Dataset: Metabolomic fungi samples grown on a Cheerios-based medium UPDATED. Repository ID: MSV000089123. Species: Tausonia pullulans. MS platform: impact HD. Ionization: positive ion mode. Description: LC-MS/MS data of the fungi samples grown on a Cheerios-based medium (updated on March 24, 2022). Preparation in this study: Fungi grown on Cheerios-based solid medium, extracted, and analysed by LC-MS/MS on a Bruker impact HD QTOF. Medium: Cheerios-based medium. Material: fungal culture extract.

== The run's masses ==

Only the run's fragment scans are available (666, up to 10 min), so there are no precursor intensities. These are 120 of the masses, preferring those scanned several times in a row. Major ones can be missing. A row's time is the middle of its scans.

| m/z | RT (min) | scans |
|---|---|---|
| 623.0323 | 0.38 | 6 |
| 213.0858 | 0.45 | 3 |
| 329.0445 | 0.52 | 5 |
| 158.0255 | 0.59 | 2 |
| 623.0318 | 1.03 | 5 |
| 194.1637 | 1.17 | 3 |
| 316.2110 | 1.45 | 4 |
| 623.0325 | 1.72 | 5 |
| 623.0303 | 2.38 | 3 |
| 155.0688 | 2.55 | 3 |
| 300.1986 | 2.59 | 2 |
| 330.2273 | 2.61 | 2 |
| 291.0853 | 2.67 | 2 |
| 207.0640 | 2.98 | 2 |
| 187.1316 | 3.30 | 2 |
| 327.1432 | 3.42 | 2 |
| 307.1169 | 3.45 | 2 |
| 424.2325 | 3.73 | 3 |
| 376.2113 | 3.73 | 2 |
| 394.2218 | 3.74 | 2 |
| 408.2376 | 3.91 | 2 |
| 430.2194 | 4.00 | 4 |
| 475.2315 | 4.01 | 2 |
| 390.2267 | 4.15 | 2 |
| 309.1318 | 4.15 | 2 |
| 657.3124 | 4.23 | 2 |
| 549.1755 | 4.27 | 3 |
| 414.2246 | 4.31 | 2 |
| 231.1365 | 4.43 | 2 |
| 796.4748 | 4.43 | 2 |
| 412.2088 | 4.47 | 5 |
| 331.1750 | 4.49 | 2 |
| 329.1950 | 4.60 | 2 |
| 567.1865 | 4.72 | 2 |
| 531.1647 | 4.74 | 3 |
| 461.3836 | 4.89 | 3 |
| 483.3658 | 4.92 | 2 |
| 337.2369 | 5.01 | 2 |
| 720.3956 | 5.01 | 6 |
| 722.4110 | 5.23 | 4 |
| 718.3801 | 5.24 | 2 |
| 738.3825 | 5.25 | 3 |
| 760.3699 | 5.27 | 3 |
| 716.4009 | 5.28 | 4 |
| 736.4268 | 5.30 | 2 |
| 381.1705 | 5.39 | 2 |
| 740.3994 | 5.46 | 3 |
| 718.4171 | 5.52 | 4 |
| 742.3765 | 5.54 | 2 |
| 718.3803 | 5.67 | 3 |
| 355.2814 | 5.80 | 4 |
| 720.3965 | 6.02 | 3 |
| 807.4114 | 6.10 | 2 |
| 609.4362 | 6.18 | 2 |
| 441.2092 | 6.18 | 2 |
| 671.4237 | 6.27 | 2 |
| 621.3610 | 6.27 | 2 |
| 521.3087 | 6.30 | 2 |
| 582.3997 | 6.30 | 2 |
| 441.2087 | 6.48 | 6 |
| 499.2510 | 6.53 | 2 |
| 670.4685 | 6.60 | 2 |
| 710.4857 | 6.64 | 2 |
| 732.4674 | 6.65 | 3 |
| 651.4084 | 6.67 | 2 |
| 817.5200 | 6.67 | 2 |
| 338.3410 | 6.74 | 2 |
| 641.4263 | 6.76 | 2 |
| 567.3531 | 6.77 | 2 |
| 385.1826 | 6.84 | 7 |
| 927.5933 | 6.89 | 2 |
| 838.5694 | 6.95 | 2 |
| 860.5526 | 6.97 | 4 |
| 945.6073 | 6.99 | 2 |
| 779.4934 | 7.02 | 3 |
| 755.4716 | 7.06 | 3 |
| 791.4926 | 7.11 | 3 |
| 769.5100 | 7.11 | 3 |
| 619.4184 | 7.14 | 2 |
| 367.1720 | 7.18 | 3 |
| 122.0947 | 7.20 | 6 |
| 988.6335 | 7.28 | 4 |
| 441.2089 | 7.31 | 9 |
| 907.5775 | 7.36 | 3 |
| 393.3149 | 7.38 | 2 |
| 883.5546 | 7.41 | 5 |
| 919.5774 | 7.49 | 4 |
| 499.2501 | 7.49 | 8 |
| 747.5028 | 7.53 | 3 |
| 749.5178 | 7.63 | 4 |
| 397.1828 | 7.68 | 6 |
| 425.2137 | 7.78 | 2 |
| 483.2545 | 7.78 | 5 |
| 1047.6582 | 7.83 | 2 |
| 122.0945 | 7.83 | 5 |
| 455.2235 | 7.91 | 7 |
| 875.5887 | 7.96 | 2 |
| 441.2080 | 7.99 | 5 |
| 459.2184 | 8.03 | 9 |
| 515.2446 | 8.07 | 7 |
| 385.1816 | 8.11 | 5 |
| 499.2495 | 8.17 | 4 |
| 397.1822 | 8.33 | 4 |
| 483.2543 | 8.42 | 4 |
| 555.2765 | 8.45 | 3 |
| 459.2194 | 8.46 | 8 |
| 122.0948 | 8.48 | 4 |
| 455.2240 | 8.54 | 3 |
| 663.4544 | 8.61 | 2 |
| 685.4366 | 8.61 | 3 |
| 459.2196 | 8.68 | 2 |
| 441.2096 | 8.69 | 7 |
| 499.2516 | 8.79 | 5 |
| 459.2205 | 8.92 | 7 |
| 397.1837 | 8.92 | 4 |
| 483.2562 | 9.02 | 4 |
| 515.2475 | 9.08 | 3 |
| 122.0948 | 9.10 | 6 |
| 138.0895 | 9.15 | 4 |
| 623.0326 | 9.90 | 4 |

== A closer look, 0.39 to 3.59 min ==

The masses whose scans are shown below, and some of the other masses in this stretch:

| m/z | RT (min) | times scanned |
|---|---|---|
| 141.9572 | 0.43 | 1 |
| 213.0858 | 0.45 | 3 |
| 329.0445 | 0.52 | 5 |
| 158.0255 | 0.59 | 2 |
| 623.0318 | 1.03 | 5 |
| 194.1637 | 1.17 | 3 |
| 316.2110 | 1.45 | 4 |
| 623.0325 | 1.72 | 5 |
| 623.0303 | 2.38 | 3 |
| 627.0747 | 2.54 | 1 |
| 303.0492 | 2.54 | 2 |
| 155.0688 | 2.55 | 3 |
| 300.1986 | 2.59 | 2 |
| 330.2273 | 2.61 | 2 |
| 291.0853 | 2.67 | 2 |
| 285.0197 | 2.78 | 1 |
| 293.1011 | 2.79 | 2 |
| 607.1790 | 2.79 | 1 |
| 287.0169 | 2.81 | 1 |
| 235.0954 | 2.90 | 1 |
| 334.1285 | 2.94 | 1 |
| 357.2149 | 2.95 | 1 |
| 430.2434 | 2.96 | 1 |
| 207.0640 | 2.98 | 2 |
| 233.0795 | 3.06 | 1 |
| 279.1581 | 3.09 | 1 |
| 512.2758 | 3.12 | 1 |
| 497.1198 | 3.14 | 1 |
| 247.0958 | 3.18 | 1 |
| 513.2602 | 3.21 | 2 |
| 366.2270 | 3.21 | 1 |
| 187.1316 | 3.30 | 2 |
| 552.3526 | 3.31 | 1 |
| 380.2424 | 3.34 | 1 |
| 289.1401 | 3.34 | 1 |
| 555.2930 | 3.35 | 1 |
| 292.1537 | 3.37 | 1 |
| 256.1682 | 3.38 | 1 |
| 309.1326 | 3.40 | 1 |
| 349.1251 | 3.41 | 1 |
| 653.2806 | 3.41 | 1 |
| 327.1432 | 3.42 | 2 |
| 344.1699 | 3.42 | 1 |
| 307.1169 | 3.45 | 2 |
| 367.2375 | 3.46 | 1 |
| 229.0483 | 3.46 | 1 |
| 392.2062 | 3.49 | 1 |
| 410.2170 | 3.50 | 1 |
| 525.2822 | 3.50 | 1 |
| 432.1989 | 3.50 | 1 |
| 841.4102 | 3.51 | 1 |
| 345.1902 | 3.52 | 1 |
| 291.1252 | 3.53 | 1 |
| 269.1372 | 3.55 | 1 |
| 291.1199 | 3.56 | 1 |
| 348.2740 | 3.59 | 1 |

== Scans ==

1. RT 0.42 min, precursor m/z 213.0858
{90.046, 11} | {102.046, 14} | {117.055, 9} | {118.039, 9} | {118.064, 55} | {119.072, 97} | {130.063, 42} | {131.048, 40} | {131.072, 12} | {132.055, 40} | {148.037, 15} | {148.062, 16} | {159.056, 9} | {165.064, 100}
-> Level 3: C9H12N2O4 | [M+H]+ | NC(CO)C(O)c1ccc([N+](=O)[O-])cc1 or isomer. Belongs to Benzenoids / Benzene and substituted derivatives.
Peak assignments:
- 118.064: C8H8N+ loss of CH5NO4
- 119.072: C8H9N+•
- 148.037: C8H6NO2+
- 148.062: C8H8N2O+•
- 165.064: C8H9N2O2+ loss of CH4O2

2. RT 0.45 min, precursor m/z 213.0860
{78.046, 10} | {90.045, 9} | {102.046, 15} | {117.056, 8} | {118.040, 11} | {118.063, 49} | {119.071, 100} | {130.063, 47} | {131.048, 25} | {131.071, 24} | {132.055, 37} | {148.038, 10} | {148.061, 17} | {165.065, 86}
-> C9H12N2O4, [M+H]+: NC(CO)C(O)c1ccc([N+](=O)[O-])cc1 or an isomer (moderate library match).
Peak assignments:
- 118.040: C8H6O+•
- 118.063: C8H8N+ loss of CH5NO4
- 119.071: C8H9N+•
- 148.038: C8H6NO2+
- 148.061: C8H8N2O+•
- 165.065: C8H9N2O2+ loss of CH4O2

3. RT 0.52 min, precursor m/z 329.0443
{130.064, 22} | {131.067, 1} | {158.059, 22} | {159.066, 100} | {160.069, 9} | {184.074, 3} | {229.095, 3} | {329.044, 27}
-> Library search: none. Formula candidates: C14H15Cl2N2O3+, score 0.13. By mass alone: 130.064 C9H8N+.

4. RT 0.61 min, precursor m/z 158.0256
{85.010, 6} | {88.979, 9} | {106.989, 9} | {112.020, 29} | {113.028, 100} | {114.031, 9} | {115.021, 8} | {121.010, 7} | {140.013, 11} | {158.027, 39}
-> Likely Cc1ncsc1CC(=O)O (C6H7NO2S, [M+H]+). Confidence 0.74.
Peak assignments:
- 85.010: C4H5S+ loss of C2H3NO2
- 112.020: C5H6NS+ loss of CH2O2
- 115.021: C5H7OS+ loss of HNCO
- 158.027: C6H8NO2S+ precursor
Structure candidates for C6H7NO2S [M+H]+, most likely first:
- Cc1ncsc1CC(=O)O (0.74)
- none of these (0.26)

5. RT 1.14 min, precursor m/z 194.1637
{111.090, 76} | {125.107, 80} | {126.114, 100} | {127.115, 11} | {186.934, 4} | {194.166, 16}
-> Composition C11H20N3+; not identified further. Confidence 0.99.
Peak assignments:
- 111.090: C6H11N2+ loss of C5H9N
- 125.107: C7H13N2+ loss of C4H7N

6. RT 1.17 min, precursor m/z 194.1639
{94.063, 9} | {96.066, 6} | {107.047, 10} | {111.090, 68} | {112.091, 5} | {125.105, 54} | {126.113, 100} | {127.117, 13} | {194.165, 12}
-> Best ion formula, uncertain: C11H20N3+. This spectrum alone may not be enough to confirm it. Confidence 0.63.
Peak assignments:
- 94.063: C6H8N+
- 111.090: C6H11N2+ loss of C5H9N
- 125.105: C7H13N2+ loss of C4H7N
- 194.165: C11H20N3+ precursor

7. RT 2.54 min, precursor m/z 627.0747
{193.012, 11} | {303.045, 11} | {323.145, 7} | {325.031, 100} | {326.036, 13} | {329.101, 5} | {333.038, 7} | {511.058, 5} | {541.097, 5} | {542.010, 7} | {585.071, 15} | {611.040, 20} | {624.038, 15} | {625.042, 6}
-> Likely formula C15H10O7 ([2M+Na]+, ion C30H20NaO14+). This ion alone may not settle the call. Confidence 0.88.
Peak assignments:
- 325.031: C17H9O7+
- 511.058: C26H16NaO10+
- 611.040: C29H16NaO14+ loss of CH4

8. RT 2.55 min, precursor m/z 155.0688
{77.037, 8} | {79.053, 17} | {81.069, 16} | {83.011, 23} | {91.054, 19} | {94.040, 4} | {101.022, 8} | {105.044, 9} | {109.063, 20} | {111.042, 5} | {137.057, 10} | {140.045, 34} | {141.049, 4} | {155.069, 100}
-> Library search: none. No formula scored well. Mass differences fit H2O to 137.057, CH2O2 to 109.063, C2H2O3 to 81.069. By mass alone: 101.022 C4H5O3+, 91.054 C7H7+, 81.069 C6H9+, 77.037 C6H5+.

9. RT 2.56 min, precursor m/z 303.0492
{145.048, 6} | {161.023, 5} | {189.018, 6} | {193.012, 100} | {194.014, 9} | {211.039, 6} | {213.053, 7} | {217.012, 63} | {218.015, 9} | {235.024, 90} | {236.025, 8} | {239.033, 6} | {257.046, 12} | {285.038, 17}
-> Appears at about the same time as scan 7, and the two masses fit one molecule, C15H10O7, as [2M+Na]+ there and [M+H]+ here. That would make the ion C15H11O7+.
Peak assignments:
- 161.023: C9H5O3+
- 193.012: C9H5O5+
- 213.053: C13H9O3+ loss of C2H2O4
- 285.038: C15H9O6+ loss of H2O

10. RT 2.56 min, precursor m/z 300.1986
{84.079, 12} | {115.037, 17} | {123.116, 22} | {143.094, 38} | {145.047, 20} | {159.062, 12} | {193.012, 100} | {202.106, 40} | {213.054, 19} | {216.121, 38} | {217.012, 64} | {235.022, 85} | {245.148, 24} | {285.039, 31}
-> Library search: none. No formula scored well. By mass alone: 123.116 C9H15+.

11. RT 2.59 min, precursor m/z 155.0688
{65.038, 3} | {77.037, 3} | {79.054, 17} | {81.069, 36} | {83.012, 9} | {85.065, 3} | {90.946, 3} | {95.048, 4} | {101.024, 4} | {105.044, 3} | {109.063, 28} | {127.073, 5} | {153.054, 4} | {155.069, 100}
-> Likely formula C8H10O3 ([M+H]+, ion C8H11O3+). Confidence 0.98. Class: Pyrans.
Peak assignments:
- 65.038: C5H5+ loss of C3H6O3
- 77.037: C6H5+ loss of C2H6O3
- 79.054: C6H7+ loss of C2H4O3
- 81.069: C6H9+ loss of C2H2O3
- 83.012: C4H3O2+ loss of C4H8O
- 85.065: C5H9O+ loss of C3H2O2
- 95.048: C6H7O+ loss of C2H4O2
- 109.063: C7H9O+ loss of CH2O2
- 155.069: C8H11O3+ precursor

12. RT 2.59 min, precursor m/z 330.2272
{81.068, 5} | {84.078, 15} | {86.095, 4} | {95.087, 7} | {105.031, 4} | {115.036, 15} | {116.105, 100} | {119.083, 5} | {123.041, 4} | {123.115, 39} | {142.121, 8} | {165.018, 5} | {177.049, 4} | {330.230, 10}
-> Likely formula C17H31NO5 ([M+H]+, ion C17H32NO5+). Confidence 0.84. Class: Fatty Acyls. A better scan would help confirm this.
Peak assignments:
- 116.105: C6H14NO+
- 119.083: C9H11+
- 123.115: C9H15+
- 142.121: C8H16NO+
Structure candidates for C17H31NO5 [M+H]+, most likely first:
- CCOC(=O)CCC(=O)OC1CC(C)(C)N(CCO)C(C)(C)C1 (in silico) (0.16)
- CCOC(=O)CCC(=O)OC(C)N1C(C)(C)CC(O)CC1(C)C (0.03)
- none of these (0.81)

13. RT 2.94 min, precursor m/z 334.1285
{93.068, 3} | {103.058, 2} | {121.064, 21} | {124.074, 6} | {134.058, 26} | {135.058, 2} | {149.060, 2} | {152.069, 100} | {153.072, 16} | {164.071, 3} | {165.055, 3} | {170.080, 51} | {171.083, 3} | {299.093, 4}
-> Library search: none. No formula scored well. By mass alone: 170.080 C8H12NO3+, 152.069 C8H10NO2+, 121.064 C8H9O+.

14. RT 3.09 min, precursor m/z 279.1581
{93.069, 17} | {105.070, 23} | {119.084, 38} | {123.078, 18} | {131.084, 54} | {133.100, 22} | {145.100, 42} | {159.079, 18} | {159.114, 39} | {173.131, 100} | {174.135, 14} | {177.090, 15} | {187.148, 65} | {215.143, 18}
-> Likely formula C16H22O4 ([M+H]+, ion C16H23O4+). Confidence 0.92.
Peak assignments:
- 93.069: C7H9+
- 105.070: C8H9+
- 119.084: C9H11+
- 123.078: C8H11O+
- 131.084: C10H11+
- 133.100: C10H13+
- 145.100: C11H13+
- 159.079: C11H11O+
- 159.114: C12H15+
- 173.131: C13H17+
- 177.090: C11H13O2+

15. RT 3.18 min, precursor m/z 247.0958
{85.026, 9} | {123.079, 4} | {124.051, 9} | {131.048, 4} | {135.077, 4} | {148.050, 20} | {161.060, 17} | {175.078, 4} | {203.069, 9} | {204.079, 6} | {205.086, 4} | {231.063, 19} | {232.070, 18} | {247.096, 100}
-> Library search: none. Formula candidates: C14H15O4+, score 0.86. If right, neutral C14H14O4, [M+H]+. If C14H15O4+: fragment formulas: 231.063 C13H11O4+, 131.048 C9H7O+, 123.079 C8H11O+.

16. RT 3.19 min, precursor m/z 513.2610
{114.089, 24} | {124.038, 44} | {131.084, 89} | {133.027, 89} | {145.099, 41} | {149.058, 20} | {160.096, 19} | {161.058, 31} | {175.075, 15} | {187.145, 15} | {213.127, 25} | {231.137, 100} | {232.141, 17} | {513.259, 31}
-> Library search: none. No formula scored well. By mass alone: 160.096 C7H14NO3+, 145.099 C11H13+, 131.084 C10H11+, 124.038 C6H6NO2+.

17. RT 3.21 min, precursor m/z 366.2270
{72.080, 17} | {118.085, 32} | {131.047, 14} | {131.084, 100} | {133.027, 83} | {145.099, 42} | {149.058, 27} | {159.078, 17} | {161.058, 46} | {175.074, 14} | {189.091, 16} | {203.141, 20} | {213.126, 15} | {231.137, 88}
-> Likely formula C20H31NO5 ([M+H]+, ion C20H32NO5+). Confidence 0.96.
Peak assignments:
- 72.080: C4H10N+
- 118.085: C5H12NO2+
- 131.047: C9H7O+
- 131.084: C10H11+
- 133.027: C8H5O2+
- 145.099: C11H13+
- 149.058: C9H9O2+
- 159.078: C11H11O+
- 161.058: C10H9O2+
- 175.074: C11H11O2+
- 203.141: C14H19O+
- 231.137: C15H19O2+

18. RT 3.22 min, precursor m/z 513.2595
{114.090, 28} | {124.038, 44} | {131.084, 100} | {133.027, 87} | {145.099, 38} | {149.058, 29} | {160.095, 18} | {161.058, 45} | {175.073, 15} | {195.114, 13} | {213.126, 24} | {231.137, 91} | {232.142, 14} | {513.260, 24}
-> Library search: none. No formula scored well. By mass alone: 160.095 C7H14NO3+, 145.099 C11H13+, 131.084 C10H11+.

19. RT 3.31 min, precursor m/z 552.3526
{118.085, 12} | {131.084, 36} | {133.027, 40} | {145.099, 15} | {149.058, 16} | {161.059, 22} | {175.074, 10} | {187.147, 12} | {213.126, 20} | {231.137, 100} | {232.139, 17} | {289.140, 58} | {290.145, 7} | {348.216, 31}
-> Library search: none. No formula scored well. By mass alone: 131.084 C10H11+, 118.085 C5H12NO2+.

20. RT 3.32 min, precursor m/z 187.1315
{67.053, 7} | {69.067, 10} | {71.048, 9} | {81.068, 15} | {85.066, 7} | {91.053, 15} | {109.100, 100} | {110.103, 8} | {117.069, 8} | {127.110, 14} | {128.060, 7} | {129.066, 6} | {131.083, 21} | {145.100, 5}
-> Likely formula C10H18O3 ([M+H]+, ion C10H19O3+). Confidence 0.82.
Peak assignments:
- 67.053: C5H7+
- 71.048: C4H7O+
- 81.068: C6H9+
- 91.053: C7H7+
- 109.100: C8H13+ loss of C2H6O3
- 117.069: C9H9+
- 127.110: C8H15O+ loss of C2H4O2

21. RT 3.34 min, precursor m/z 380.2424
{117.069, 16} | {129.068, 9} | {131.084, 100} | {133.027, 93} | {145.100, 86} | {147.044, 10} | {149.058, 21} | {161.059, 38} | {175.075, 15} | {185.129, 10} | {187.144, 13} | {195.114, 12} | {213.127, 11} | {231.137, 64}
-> Composition C21H34NO5+; not identified further. Confidence 1.00.
Peak assignments:
- 117.069: C9H9+
- 129.068: C10H9+
- 131.084: C10H11+
- 133.027: C8H5O2+
- 145.100: C11H13+
- 147.044: C9H7O2+
- 149.058: C9H9O2+
- 231.137: C15H19O2+

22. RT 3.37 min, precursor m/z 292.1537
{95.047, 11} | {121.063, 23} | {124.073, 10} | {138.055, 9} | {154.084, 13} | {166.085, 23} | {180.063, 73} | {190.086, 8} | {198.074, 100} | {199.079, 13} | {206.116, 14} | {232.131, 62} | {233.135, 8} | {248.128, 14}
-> Likely formula C16H21NO4 ([M+H]+, ion C16H22NO4+). Confidence 0.87.
Peak assignments:
- 121.063: C8H9O+
- 154.084: C8H12NO2+
- 166.085: C9H12NO2+
- 180.063: C9H10NO3+
- 198.074: C9H12NO4+ loss of C7H10
- 206.116: C12H16NO2+ loss of C4H6O2
- 232.131: C14H18NO2+ loss of C2H4O2

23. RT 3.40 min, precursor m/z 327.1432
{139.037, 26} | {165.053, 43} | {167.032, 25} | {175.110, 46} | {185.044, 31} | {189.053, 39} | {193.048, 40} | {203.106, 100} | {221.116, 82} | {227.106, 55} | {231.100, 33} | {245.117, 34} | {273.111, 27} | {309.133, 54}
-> Best ion formula, uncertain: C16H23O7+. Confidence 0.77.
Peak assignments:
- 139.037: C7H7O3+
- 165.053: C9H9O3+
- 167.032: C8H7O4+
- 175.110: C12H15O+
- 193.048: C10H9O4+
- 203.106: C13H15O2+
- 221.116: C13H17O3+
- 231.100: C14H15O3+

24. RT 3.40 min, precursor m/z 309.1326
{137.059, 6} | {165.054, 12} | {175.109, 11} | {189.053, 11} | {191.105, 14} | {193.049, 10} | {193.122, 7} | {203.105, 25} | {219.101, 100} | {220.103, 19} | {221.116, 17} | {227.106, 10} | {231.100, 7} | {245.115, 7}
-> Likely formula C16H20O6 ([M+H]+, ion C16H21O6+). Confidence 0.91.
Peak assignments:
- 137.059: C8H9O2+
- 165.054: C9H9O3+
- 175.109: C12H15O+
- 189.053: C11H9O3+
- 191.105: C12H15O2+
- 203.105: C13H15O2+
- 219.101: C13H15O3+ loss of C3H6O3
- 221.116: C13H17O3+ loss of C3H4O3
- 231.100: C14H15O3+ loss of C2H6O3
- 245.115: C15H17O3+ loss of CH2O2 + H2O
Structure candidates for C16H20O6 [M+H]+, most likely first:
- nodulisporacid A, CCC(C)CC1(C)C=CC(=C2C(=O)OC(CC(=O)O)C2=O)O1 (0.45)
- none of these (0.55)

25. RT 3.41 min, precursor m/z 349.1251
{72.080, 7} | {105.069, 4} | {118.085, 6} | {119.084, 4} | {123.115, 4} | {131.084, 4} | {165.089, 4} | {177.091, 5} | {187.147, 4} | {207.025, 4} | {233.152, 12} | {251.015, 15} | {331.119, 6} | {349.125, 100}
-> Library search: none. No formula scored well. By mass alone: 131.084 C10H11+, 123.115 C9H15+, 119.084 C9H11+, 118.085 C5H12NO2+, 105.069 C8H9+, 72.080 C4H10N+.

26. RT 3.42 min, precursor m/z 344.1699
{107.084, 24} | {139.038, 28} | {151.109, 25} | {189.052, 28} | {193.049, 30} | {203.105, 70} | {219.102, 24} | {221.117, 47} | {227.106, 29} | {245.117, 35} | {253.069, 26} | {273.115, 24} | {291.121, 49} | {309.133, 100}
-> Best ion formula, uncertain: C16H26NO7+.

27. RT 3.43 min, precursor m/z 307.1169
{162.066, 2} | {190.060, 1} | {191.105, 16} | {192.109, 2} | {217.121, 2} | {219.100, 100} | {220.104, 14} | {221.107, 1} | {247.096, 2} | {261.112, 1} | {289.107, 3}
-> Composition C16H19O6+; not identified further. Confidence 0.91.
Peak assignments:
- 191.105: C12H15O2+
- 219.100: C13H15O3+ loss of C3H4O3

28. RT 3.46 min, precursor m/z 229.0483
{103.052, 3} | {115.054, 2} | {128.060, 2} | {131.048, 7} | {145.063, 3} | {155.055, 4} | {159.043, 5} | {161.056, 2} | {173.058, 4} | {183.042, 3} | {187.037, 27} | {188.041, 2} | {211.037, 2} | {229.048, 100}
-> Composition C13H9O4+; not identified further. Confidence 0.99.
Peak assignments:
- 115.054: C9H7+
- 131.048: C9H7O+ loss of C4H2O3
- 145.063: C10H9O+ loss of C3O3
- 159.043: C10H7O2+ loss of C3H2O2
- 173.058: C11H9O2+ loss of C2O2
- 183.042: C12H7O2+ loss of CH2O2
- 187.037: C11H7O3+ loss of C2H2O
- 211.037: C13H7O3+ loss of H2O
- 229.048: C13H9O4+ precursor
Structure candidates for C13H8O4 [M+H]+, most likely first:
- CC(=O)c1cc2c(ccc3ccc(=O)oc32)o1 (0.14)
- 1,8-dihydroxybenzo[f]chromen-3-one, O=c1cc(O)c2c(ccc3cc(O)ccc32)o1 (0.07)
- 5-acetylfuro[3,2-g]chromen-7-one, CC(=O)c1cc(=O)oc2cc3occc3cc12 (0.05)
- none of these (0.74)

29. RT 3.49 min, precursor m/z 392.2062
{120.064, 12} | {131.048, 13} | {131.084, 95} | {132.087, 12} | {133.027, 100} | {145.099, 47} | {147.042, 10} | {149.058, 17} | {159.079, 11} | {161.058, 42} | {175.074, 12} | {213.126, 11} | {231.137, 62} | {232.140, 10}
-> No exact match. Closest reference: Berkedrimane B, CC(=O)NC(C(=O)OC1CCC(C)(C)C2CC=C3C(=O)OCC3(O)C12C)C(C)C ([M+H]+ 408.2381), shifted by -16.0313 (-CH4). Formula C21H29NO6, [M+H]+.
Peak assignments:
- 131.048: C9H7O+
- 131.084: C10H11+
- 133.027: C8H5O2+
- 145.099: C11H13+
- 147.042: C9H7O2+
- 149.058: C9H9O2+
- 159.079: C11H11O+
- 161.058: C10H9O2+
- 175.074: C11H11O2+
- 213.126: C15H17O+
- 231.137: C15H19O2+

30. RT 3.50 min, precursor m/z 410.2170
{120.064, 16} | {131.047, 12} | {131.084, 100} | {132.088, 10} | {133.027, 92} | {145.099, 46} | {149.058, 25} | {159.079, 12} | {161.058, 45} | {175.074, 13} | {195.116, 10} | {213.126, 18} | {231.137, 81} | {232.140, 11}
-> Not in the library, but it fragments like Berkedrimane B (CC(=O)NC(C(=O)OC1CCC(C)(C)C2CC=C3C(=O)OCC3(O)C12C)C(C)C) offset by +1.9793 = +O -CH2. Formula C21H31NO7, [M+H]+.
Peak assignments:
- 120.064: C4H10NO3+
- 131.047: C9H7O+
- 131.084: C10H11+
- 133.027: C8H5O2+
- 145.099: C11H13+
- 149.058: C9H9O2+
- 159.079: C11H11O+
- 161.058: C10H9O2+
- 175.074: C11H11O2+
- 195.116: C15H15+
- 213.126: C15H17O+
- 231.137: C15H19O2+

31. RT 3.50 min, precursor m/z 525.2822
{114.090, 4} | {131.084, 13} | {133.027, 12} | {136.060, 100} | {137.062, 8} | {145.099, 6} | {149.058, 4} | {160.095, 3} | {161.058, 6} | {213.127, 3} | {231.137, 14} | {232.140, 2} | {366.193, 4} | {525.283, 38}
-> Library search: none. No formula scored well. By mass alone: 145.099 C11H13+, 131.084 C10H11+.

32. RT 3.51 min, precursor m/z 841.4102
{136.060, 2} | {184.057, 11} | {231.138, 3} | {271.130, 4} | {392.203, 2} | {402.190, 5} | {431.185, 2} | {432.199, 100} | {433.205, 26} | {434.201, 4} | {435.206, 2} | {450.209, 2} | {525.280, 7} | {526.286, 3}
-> Comes out with scan 30, and together they fit one molecule, C21H31NO7, as [M+H]+ there and [2M+Na]+ here. That would make the ion C42H62N2NaO14+.
Peak assignments:
- 184.057: C6H11NNaO4+
- 432.199: C23H30NO7+
- 525.280: C31H41O7+

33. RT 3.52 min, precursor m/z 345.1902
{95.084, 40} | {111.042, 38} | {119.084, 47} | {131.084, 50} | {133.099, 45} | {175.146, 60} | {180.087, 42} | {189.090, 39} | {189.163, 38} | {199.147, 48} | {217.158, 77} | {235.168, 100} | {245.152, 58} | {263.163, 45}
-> Likely formula C17H28O7 ([M+H]+, ion C17H29O7+). Confidence 0.97.
Peak assignments:
- 95.084: C7H11+
- 111.042: C6H7O2+
- 119.084: C9H11+
- 131.084: C10H11+
- 175.146: C13H19+
- 189.090: C12H13O2+
- 189.163: C14H21+
- 199.147: C15H19+
- 235.168: C15H23O2+
- 245.152: C16H21O2+
- 263.163: C16H23O3+
Structure candidates for C17H28O7 [M+H]+, most likely first:
- 3-hydroxytetradec-13-ene-1,3,4-tricarboxylic acid, C=CCCCCCCCCC(C(=O)O)C(O)(CCC(=O)O)C(=O)O (0.10)
- O=C1CCC(C(=O)O)(C(CCCCCCCCCCO)C(=O)O)O1 (0.06)
- O=C(O)CCCCCCCCCCC(=O)CC(CC(=O)O)C(=O)O (in silico) (0.03)
- none of these (0.81)

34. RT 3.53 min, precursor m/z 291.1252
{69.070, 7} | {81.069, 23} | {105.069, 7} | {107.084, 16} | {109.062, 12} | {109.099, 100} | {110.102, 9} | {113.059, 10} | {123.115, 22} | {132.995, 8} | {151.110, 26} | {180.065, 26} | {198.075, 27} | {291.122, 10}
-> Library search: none. Formula candidates: C13H23O5S+, score 0.12. By mass alone: 151.110 C10H15O+, 113.059 C6H9O2+, 109.099 C8H13+, 107.084 C8H11+, 105.069 C8H9+, 81.069 C6H9+, 69.070 C5H9+.

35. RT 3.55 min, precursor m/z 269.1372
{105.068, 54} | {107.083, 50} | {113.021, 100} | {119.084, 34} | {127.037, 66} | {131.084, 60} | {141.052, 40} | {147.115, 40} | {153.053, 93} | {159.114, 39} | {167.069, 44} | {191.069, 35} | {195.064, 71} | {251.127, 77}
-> Best ion formula, uncertain: C14H21O5+. Confidence 0.80.
Peak assignments:
- 105.068: C8H9+
- 119.084: C9H11+
- 127.037: C6H7O3+
- 131.084: C10H11+
- 141.052: C7H9O3+
- 147.115: C11H15+
- 153.053: C8H9O3+
- 167.069: C9H11O3+
- 191.069: C11H11O3+
- 195.064: C10H11O4+ loss of C4H10O

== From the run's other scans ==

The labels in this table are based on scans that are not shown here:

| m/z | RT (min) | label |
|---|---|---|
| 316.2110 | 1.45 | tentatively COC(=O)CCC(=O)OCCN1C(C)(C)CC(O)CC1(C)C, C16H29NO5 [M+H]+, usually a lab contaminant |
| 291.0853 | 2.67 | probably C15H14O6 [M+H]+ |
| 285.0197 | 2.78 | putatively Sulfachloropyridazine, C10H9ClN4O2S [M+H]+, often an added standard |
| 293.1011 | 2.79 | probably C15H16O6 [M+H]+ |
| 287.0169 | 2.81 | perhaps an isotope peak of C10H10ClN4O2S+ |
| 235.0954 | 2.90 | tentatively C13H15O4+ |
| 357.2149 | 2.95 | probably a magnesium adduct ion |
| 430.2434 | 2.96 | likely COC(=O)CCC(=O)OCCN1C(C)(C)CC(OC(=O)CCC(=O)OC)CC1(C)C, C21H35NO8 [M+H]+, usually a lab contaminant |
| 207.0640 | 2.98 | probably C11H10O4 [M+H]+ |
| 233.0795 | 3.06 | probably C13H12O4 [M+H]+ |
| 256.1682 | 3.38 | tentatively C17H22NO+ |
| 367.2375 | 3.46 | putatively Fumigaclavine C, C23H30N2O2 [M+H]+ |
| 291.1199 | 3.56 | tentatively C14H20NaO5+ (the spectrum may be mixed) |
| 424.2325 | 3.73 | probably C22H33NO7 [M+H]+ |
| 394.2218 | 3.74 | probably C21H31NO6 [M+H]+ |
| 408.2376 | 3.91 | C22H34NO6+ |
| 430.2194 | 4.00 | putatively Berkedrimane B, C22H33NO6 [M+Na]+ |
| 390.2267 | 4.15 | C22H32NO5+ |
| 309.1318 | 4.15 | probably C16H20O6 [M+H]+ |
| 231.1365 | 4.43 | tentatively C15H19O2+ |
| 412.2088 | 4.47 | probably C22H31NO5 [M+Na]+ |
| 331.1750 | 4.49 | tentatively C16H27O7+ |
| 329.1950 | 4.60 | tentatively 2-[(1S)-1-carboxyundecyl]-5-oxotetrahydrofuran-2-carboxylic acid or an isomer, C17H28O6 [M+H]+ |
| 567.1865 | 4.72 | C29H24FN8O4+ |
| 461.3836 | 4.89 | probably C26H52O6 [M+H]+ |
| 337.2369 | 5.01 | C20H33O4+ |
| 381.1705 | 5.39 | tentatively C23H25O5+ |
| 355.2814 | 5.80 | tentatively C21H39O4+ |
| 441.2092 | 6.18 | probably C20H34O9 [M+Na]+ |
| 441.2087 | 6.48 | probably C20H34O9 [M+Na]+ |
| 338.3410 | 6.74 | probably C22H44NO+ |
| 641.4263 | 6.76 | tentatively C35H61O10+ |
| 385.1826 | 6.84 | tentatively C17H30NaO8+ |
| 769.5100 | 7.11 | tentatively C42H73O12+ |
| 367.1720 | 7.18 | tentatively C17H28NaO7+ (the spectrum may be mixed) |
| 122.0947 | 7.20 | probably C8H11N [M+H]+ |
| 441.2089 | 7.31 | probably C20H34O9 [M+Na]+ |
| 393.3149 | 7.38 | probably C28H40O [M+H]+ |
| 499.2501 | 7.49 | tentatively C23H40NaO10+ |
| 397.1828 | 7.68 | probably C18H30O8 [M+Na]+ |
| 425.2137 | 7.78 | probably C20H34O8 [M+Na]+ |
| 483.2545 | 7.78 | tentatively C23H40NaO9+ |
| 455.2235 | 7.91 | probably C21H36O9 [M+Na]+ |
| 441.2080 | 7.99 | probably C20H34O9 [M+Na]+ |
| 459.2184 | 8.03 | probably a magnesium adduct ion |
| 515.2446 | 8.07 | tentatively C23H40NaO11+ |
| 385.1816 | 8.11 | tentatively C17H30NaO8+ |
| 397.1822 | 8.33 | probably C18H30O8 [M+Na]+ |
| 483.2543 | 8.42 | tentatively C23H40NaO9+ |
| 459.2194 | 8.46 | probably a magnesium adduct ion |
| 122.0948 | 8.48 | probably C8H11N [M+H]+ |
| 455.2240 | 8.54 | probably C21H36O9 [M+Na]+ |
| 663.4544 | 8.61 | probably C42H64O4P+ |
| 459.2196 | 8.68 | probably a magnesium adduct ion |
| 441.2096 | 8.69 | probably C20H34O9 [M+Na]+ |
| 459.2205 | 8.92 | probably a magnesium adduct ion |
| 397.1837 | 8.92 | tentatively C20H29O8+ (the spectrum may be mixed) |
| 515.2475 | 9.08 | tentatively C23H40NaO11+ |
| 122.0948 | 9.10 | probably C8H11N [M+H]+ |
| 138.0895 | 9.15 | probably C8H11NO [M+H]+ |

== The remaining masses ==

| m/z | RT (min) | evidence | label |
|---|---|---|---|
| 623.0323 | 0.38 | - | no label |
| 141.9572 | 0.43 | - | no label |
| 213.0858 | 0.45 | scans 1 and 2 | tentatively NC(CO)C(O)c1ccc([N+](=O)[O-])cc1 or an isomer, C9H12N2O4 [M+H]+ |
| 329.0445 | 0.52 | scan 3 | no label |
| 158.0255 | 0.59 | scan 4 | likely Cc1ncsc1CC(=O)O, C6H7NO2S [M+H]+ |
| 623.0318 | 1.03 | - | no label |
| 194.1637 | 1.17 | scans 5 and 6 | C11H20N3+ |
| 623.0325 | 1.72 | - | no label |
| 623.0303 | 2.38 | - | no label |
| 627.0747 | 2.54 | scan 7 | probably C15H10O7 [2M+Na]+ |
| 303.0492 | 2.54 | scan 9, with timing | probably [M+H]+ of the molecule that gives 627.0747 (C15H10O7) |
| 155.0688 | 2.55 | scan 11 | probably C8H10O3 [M+H]+ |
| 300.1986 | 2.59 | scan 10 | no label |
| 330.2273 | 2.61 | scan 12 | probably C17H31NO5 [M+H]+ |
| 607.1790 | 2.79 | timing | probably [2M+Na]+ of the molecule that gives 293.1011 (C15H16O6) |
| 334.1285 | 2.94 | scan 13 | no label |
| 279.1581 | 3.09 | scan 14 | probably C16H22O4 [M+H]+ |
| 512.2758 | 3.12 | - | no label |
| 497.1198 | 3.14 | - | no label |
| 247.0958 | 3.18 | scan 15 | no label |
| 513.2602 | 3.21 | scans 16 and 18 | no label |
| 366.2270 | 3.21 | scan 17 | probably C20H31NO5 [M+H]+ |
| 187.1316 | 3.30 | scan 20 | probably C10H18O3 [M+H]+ |
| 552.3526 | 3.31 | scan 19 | no label |
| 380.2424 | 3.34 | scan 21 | C21H34NO5+ |
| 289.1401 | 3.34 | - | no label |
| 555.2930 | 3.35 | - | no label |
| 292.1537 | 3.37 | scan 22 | probably C16H21NO4 [M+H]+ |
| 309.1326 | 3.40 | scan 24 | probably C16H20O6 [M+H]+ |
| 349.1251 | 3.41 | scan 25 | no label |
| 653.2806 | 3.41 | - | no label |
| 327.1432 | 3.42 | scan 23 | tentatively C16H23O7+ |
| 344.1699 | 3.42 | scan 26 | tentatively C16H26NO7+ |
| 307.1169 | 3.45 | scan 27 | C16H19O6+ |
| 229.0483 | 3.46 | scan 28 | C13H9O4+ |
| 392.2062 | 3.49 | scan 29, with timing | probably [M+H-H2O]+ of the molecule that gives 410.2170 (C21H31NO7) |
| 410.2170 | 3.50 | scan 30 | probably C21H31NO7 [M+H]+ |
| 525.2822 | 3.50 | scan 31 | no label |
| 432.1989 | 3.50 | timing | probably [M+Na]+ of the molecule that gives 410.2170 (C21H31NO7) |
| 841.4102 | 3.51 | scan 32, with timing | probably [2M+Na]+ of the molecule that gives 410.2170 (C21H31NO7) |
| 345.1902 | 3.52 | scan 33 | probably C17H28O7 [M+H]+ |
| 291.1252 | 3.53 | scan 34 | no label |
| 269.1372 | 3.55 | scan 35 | tentatively C14H21O5+ |
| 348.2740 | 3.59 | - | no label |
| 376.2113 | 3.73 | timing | probably [M+H-H2O]+ of the molecule that gives 394.2218 (C21H31NO6) |
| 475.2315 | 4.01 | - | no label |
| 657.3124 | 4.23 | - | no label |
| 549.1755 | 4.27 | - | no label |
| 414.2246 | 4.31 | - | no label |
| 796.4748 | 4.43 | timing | probably [2M+NH4]+ of the molecule that gives 412.2088 (C22H31NO5) |
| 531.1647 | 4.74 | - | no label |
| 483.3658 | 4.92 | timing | probably [M+Na]+ of the molecule that gives 461.3836 (C26H52O6) |
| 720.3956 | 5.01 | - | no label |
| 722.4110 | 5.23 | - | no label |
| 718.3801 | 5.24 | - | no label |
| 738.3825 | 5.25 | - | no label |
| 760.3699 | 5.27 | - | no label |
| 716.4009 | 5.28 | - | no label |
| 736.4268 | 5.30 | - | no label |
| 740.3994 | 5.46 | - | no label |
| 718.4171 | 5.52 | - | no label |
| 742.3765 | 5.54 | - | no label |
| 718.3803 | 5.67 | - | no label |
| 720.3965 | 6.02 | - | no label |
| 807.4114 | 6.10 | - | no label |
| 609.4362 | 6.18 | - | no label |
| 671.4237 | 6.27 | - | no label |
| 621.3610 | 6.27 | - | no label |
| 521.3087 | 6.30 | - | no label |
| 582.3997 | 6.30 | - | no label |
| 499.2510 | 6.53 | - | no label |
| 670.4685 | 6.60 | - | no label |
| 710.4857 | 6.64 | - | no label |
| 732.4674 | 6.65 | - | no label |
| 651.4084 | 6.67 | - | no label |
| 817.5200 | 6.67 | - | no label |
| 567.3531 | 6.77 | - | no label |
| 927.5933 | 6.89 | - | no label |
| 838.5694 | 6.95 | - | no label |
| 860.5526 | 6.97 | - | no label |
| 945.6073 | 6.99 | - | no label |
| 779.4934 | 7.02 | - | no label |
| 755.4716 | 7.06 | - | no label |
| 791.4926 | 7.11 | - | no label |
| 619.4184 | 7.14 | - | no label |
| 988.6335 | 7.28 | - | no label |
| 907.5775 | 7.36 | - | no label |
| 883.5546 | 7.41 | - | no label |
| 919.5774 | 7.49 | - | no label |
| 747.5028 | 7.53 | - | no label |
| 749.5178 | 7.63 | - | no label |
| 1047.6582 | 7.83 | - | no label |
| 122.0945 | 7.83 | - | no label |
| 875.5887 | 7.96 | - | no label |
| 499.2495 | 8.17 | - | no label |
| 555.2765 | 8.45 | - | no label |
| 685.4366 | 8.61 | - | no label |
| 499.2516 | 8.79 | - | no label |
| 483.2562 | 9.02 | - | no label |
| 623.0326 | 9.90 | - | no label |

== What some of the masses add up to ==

- At 2.54 min, 2 masses probably come from one molecule, C15H10O7: 627.0747 [2M+Na]+ and 303.0492 [M+H]+.
- At 2.79 min, 2 masses probably come from one molecule, C15H16O6: 293.1011 [M+H]+ and 607.1790 [2M+Na]+.
- At 3.50 min, 4 masses probably come from one molecule, C21H31NO7: 410.2170 [M+H]+, 432.1989 [M+Na]+, 392.2062 [M+H-H2O]+ and 841.4102 [2M+Na]+.
- At 3.74 min, 2 masses probably come from one molecule, C21H31NO6: 394.2218 [M+H]+ and 376.2113 [M+H-H2O]+.
- At 4.47 min, 2 masses probably come from one molecule, C22H31NO5: 412.2088 [M+Na]+ and 796.4748 [2M+NH4]+.
- At 4.89 min, 2 masses probably come from one molecule, C26H52O6: 461.3836 [M+H]+ and 483.3658 [M+Na]+.